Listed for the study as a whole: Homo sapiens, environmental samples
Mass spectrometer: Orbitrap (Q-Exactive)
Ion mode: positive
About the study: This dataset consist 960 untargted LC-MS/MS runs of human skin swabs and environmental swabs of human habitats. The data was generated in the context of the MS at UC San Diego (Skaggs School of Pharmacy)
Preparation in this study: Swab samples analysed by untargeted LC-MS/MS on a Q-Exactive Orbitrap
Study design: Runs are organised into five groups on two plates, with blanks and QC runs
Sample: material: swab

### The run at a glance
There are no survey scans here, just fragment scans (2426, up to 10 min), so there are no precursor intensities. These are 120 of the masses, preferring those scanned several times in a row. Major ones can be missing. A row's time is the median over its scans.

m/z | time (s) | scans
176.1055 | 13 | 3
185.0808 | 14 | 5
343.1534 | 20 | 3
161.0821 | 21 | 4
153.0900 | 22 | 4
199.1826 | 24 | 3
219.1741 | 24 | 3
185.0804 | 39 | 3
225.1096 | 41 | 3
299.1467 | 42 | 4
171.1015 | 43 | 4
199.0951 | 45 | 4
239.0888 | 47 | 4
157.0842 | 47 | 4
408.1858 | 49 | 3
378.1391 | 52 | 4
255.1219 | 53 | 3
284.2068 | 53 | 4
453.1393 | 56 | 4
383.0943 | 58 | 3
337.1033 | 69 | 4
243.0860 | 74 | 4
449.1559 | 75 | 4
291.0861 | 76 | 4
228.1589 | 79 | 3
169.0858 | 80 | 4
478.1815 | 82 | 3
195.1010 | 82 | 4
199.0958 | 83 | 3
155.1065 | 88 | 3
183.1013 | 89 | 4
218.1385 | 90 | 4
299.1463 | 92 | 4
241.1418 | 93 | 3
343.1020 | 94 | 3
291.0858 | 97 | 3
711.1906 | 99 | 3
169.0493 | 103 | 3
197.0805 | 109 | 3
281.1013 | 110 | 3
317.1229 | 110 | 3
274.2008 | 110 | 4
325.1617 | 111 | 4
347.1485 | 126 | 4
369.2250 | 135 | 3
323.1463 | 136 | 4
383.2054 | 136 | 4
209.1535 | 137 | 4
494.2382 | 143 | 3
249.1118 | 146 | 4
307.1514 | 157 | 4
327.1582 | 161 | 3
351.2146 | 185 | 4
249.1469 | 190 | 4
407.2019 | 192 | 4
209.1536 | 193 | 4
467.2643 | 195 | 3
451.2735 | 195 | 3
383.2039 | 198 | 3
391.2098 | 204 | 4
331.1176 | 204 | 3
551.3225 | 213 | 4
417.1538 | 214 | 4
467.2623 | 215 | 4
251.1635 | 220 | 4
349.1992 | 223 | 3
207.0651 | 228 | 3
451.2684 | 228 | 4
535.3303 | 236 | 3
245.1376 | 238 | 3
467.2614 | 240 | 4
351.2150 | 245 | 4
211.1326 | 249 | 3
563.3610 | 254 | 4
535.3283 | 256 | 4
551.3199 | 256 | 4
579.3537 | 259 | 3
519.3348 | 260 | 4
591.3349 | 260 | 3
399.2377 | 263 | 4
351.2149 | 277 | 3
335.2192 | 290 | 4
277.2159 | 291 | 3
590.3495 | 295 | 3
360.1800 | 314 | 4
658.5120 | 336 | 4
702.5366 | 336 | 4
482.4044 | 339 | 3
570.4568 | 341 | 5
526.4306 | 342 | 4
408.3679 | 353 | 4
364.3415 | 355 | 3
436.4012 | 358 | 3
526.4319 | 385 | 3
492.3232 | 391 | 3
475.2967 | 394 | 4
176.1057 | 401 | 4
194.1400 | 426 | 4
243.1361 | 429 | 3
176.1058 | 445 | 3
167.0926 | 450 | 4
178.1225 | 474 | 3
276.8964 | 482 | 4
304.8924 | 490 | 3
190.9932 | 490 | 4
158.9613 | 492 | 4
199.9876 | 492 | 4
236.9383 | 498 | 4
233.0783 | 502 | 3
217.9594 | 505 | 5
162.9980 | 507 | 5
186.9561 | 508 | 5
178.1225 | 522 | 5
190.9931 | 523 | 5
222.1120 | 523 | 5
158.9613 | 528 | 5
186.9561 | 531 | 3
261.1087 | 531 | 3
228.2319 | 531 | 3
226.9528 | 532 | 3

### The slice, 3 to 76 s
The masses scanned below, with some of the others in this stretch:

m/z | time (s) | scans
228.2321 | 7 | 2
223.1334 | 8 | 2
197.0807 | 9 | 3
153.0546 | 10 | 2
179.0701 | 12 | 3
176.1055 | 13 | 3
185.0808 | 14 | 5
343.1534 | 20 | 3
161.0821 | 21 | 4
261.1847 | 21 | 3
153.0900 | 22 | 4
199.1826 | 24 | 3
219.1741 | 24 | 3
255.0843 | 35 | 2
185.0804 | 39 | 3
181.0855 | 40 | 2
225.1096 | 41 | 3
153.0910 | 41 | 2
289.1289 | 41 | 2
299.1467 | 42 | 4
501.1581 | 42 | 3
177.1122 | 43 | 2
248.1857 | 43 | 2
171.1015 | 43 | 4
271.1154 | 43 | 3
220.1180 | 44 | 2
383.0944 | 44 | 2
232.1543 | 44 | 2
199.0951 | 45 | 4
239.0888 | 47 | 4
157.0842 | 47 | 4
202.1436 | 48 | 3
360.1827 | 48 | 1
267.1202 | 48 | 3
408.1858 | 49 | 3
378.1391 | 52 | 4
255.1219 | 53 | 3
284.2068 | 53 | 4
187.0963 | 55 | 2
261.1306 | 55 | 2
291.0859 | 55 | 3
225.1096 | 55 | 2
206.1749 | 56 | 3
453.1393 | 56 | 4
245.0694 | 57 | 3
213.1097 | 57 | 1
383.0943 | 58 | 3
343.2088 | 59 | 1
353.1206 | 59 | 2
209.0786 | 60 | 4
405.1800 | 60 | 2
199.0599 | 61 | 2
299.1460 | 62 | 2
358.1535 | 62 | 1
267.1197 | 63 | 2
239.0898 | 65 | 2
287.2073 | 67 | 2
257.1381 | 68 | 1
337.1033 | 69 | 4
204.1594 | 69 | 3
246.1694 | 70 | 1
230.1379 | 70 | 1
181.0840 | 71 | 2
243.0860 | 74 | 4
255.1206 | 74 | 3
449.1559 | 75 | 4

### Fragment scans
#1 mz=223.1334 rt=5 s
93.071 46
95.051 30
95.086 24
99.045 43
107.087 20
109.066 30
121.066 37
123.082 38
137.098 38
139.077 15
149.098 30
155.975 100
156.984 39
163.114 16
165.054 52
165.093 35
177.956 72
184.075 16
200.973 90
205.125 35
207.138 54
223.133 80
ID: Tentative composition C13H19O3+. This spectrum alone may not be enough to confirm it.

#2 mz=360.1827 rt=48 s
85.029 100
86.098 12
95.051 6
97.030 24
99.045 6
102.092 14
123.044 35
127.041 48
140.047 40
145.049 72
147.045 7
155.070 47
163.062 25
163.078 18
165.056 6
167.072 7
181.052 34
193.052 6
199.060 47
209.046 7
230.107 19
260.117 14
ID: By mass alone: 123.044 C7H7O2+, 85.029 C4H5O2+.

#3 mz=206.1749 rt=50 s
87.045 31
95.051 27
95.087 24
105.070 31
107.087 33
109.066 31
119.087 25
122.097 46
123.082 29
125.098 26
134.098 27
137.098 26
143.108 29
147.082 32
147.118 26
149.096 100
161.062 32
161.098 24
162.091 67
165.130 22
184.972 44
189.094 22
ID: Fragment formulas: 105.070 C8H9+, 87.045 C4H7O2+. Tentative composition C10H24NO3+. Some main peaks are unassigned, so the spectrum may be mixed.

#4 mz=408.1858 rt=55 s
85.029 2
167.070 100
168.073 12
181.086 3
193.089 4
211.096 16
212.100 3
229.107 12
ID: Assigned product ions: 211.096 C11H15O4+, 167.070 C9H11O3+. [M+NH4]+ of C17H26O10; a weak lead is COc1cc(CC(O)CO)cc(OC)c1OC1OC(CO)C(O)C(O)C1O or something close to it.

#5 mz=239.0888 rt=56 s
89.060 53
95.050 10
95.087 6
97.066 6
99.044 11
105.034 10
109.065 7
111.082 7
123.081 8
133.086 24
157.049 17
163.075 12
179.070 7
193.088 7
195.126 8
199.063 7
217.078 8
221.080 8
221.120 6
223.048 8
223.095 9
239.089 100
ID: Tentative composition C10H16NaO5+. This scan alone may not settle the call.

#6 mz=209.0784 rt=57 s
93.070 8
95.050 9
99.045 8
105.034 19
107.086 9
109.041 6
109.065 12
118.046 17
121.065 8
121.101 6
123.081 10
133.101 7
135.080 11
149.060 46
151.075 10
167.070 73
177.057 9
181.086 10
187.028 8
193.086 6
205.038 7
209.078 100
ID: Tentative composition C9H14NaO4+. This scan alone may not settle the call.

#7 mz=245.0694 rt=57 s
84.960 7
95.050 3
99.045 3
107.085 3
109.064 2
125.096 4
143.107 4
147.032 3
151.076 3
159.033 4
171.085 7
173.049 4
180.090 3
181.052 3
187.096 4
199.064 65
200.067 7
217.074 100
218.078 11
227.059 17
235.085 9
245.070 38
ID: Likely metal adduct ion.

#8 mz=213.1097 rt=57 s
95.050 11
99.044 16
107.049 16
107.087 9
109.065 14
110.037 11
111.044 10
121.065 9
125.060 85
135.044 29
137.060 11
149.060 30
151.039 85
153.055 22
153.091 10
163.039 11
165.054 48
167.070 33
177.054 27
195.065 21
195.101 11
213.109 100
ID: Tentative composition C9H18NaO4+. This spectrum alone may not be enough to confirm it.

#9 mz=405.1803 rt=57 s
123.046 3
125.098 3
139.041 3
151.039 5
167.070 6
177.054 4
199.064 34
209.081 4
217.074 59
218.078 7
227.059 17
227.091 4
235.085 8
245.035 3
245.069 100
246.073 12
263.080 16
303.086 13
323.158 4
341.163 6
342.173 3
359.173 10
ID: Candidate ion formulas, none certain: C16H29N4O6S+, score 0.23.

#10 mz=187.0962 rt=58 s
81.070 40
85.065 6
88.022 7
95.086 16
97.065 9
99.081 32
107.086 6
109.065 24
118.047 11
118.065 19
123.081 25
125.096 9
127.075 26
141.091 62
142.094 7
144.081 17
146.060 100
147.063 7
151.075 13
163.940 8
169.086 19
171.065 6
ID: Fragment formulas: 141.091 C8H13O2+, 127.075 C7H11O2+, 99.081 C6H11O+, 81.070 C6H9+. Ion C9H15O4+, likely [M+H]+ of C9H14O4; structure open.

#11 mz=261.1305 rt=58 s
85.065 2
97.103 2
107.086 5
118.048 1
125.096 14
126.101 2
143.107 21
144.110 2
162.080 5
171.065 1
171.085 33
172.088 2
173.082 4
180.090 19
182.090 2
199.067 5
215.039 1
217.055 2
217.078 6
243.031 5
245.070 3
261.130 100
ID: The ion is C10H22NaO6+. Another ion of the same compound would help confirm this.

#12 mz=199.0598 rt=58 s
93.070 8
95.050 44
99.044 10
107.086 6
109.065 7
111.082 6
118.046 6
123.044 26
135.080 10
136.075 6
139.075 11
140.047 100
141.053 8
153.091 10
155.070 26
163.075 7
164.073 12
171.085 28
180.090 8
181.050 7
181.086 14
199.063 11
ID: The ion is C9H11O5+. Class: Benzene and substituted derivatives. This scan alone may not settle the call.

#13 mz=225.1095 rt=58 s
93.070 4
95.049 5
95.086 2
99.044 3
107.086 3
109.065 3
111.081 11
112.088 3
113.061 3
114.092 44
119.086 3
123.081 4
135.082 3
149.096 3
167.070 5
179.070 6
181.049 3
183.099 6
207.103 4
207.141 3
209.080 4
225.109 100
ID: Tentative composition C10H18NaO4+.

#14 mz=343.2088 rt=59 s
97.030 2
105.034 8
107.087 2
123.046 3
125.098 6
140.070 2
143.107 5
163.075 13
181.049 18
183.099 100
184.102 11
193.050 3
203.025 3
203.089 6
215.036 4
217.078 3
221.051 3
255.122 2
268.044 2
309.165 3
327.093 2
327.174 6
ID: Fragments: 183.099 C8H16NaO3+, 163.075 C10H11O2+, 105.034 C7H5O+. Tentative composition C16H32NaO6+.

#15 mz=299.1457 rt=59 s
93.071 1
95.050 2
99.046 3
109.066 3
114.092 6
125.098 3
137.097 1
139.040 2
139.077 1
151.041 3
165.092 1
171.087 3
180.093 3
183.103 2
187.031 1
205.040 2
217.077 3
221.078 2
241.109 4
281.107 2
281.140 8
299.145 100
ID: Tentative composition C13H24NaO6+. This scan alone may not settle the call.

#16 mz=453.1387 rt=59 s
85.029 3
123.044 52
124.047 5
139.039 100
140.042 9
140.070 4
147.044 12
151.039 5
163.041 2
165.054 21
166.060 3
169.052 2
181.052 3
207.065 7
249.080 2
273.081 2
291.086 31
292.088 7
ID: Assigned ions: 291.086 C15H15O6+, 207.065 C11H11O4+, 165.054 C9H9O3+, 147.044 C9H7O2+, 139.039 C7H7O3+, 123.044 C7H7O2+. [M+H]+ of C21H24O11; a weak lead is Catechin 7-O-glucopyranoside, OCC1OC(Oc2cc(O)c3c(c2)OC(c2ccc(O)c(O)c2)C(O)C3)C(O)C(O)C1O or something close to it. Class: Flavonoids.

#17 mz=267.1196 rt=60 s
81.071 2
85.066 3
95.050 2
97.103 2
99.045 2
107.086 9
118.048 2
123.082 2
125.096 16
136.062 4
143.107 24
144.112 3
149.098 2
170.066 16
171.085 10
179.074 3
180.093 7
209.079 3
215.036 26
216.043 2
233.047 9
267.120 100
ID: Tentative composition C12H20NaO5+. This scan alone may not settle the call.

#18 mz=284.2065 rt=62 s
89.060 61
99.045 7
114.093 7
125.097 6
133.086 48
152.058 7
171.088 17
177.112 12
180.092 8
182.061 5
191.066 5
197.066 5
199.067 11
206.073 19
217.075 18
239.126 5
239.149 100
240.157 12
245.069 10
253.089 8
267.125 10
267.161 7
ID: Peaks explained: 239.149 C10H23O6+, 89.060 C4H9O2+. Tentative composition C12H30NO6+.

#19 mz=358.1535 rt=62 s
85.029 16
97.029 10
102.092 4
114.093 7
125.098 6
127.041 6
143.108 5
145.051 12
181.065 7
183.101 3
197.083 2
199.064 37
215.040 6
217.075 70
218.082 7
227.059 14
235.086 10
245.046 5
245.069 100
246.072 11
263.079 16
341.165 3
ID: By mass alone: 97.029 C5H5O2+, 85.029 C4H5O2+.

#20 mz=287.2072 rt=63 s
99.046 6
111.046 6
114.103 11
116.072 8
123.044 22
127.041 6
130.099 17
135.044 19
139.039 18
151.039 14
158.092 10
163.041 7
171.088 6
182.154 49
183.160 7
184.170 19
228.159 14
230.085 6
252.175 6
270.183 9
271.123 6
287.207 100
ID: Peaks explained: 184.170 C11H22NO+, 182.154 C11H20NO+, 123.044 C7H7O2+. Tentative composition C13H27N4O3+.

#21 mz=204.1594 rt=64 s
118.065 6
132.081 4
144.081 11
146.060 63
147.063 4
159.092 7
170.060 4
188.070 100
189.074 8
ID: Tentative composition C10H22NO3+. This spectrum alone may not be enough to confirm it. Some main peaks are unassigned, so the spectrum may be mixed.

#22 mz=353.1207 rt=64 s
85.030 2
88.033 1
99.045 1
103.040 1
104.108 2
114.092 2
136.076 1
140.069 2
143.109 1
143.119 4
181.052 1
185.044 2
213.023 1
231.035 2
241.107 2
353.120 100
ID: Tentative composition C15H22NaO8+. This scan alone may not settle the call.

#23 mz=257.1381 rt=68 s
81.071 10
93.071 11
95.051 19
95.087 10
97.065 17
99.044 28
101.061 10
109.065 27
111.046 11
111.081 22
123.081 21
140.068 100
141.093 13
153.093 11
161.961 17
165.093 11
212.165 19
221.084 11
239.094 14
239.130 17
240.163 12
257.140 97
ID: Neutral losses: C6H10O4 to 111.081. By mass alone: 111.081 C7H11O+, 109.065 C7H9O+, 99.044 C5H7O2+, 97.065 C6H9O+.

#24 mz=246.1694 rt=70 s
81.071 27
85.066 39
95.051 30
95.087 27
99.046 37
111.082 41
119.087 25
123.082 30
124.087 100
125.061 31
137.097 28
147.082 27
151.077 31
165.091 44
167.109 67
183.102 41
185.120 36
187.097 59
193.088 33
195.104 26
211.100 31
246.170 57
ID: Fragments: 187.097 C9H15O4+, 183.102 C10H15O3+, 165.091 C10H13O2+. Tentative composition C12H24NO4+.

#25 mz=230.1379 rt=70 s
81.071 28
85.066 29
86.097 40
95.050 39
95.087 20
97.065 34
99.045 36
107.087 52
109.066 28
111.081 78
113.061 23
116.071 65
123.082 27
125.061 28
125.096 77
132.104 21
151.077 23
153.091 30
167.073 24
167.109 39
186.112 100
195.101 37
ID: Assigned product ions: 186.112 C9H16NO3+, 111.081 C7H11O+. Tentative composition C11H20NO4+.

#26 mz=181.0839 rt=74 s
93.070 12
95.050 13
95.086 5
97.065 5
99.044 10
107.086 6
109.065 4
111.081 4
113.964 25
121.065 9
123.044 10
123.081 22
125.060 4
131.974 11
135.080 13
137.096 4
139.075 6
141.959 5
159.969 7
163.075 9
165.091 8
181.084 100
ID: Tentative composition C8H14NaO3+. This spectrum alone may not be enough to confirm it.

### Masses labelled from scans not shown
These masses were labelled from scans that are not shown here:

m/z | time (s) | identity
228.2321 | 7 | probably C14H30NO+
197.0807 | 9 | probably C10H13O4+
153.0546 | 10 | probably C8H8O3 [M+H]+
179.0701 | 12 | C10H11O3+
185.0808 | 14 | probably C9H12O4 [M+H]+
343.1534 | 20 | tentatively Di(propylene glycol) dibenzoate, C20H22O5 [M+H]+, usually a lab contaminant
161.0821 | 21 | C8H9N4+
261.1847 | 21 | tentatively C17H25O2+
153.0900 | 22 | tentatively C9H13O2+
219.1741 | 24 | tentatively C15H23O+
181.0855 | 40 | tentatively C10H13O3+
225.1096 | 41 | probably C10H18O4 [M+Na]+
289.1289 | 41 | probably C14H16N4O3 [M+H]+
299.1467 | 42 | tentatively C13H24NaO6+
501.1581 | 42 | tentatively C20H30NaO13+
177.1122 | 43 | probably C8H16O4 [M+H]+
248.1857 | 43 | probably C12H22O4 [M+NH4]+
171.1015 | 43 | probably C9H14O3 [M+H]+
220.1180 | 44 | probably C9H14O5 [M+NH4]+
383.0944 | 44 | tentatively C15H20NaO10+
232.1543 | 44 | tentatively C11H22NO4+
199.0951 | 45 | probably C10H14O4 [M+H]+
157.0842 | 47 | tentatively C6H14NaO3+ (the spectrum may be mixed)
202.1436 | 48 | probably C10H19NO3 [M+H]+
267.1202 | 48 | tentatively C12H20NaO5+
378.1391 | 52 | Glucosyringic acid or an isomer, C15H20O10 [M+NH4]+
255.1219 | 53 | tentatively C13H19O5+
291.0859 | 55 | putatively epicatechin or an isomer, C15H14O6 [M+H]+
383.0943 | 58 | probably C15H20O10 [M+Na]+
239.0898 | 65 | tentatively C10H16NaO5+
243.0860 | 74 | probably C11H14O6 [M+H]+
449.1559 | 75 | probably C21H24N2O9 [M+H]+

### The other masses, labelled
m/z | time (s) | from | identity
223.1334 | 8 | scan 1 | tentatively C13H19O3+
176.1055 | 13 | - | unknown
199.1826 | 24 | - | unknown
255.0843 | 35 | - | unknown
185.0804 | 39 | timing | probably [M+H-H2O]+ of the molecule that gives 220.1180 (C9H14O5)
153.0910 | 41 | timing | probably [M+H-H2O]+ of the molecule that gives 171.1015 (C9H14O3)
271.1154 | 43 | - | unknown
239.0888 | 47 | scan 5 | tentatively C10H16NaO5+
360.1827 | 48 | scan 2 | unknown
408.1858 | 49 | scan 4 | tentatively COc1cc(CC(O)CO)cc(OC)c1OC1OC(CO)C(O)C(O)C1O or an isomer, C17H26O10 [M+NH4]+
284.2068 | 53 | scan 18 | tentatively C12H30NO6+
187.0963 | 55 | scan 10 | probably C9H14O4 [M+H]+
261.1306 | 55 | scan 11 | probably C10H22NaO6+
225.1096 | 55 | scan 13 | tentatively C10H18NaO4+
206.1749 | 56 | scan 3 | tentatively C10H24NO3+ (the spectrum may be mixed)
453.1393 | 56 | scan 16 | tentatively Catechin 7-O-glucopyranoside or an isomer, C21H24O11 [M+H]+
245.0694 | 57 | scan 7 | probably a metal adduct ion
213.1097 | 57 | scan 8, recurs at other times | tentatively C9H18NaO4+ (perhaps background, or a peak's tail)
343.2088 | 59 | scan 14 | tentatively C16H32NaO6+
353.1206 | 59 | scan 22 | tentatively C15H22NaO8+
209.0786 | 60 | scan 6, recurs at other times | tentatively C9H14NaO4+ (perhaps background, or a peak's tail)
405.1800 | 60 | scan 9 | unknown
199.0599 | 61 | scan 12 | probably C9H11O5+
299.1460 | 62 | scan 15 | tentatively C13H24NaO6+
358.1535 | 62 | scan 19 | unknown
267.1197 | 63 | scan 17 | tentatively C12H20NaO5+
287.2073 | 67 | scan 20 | tentatively C13H27N4O3+
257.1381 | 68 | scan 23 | unknown
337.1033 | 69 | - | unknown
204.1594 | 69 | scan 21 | tentatively C10H22NO3+ (the spectrum may be mixed)
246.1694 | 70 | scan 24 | tentatively C12H24NO4+
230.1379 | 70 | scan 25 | tentatively C11H20NO4+
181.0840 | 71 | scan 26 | tentatively C8H14NaO3+
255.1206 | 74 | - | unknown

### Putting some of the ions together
- At 43 s, 2 masses probably come from one molecule, C9H14O3: 171.1015 [M+H]+ and 153.0910 [M+H-H2O]+.
- At 44 s, 2 masses probably come from one molecule, C9H14O5: 220.1180 [M+NH4]+ and 185.0804 [M+H-H2O]+.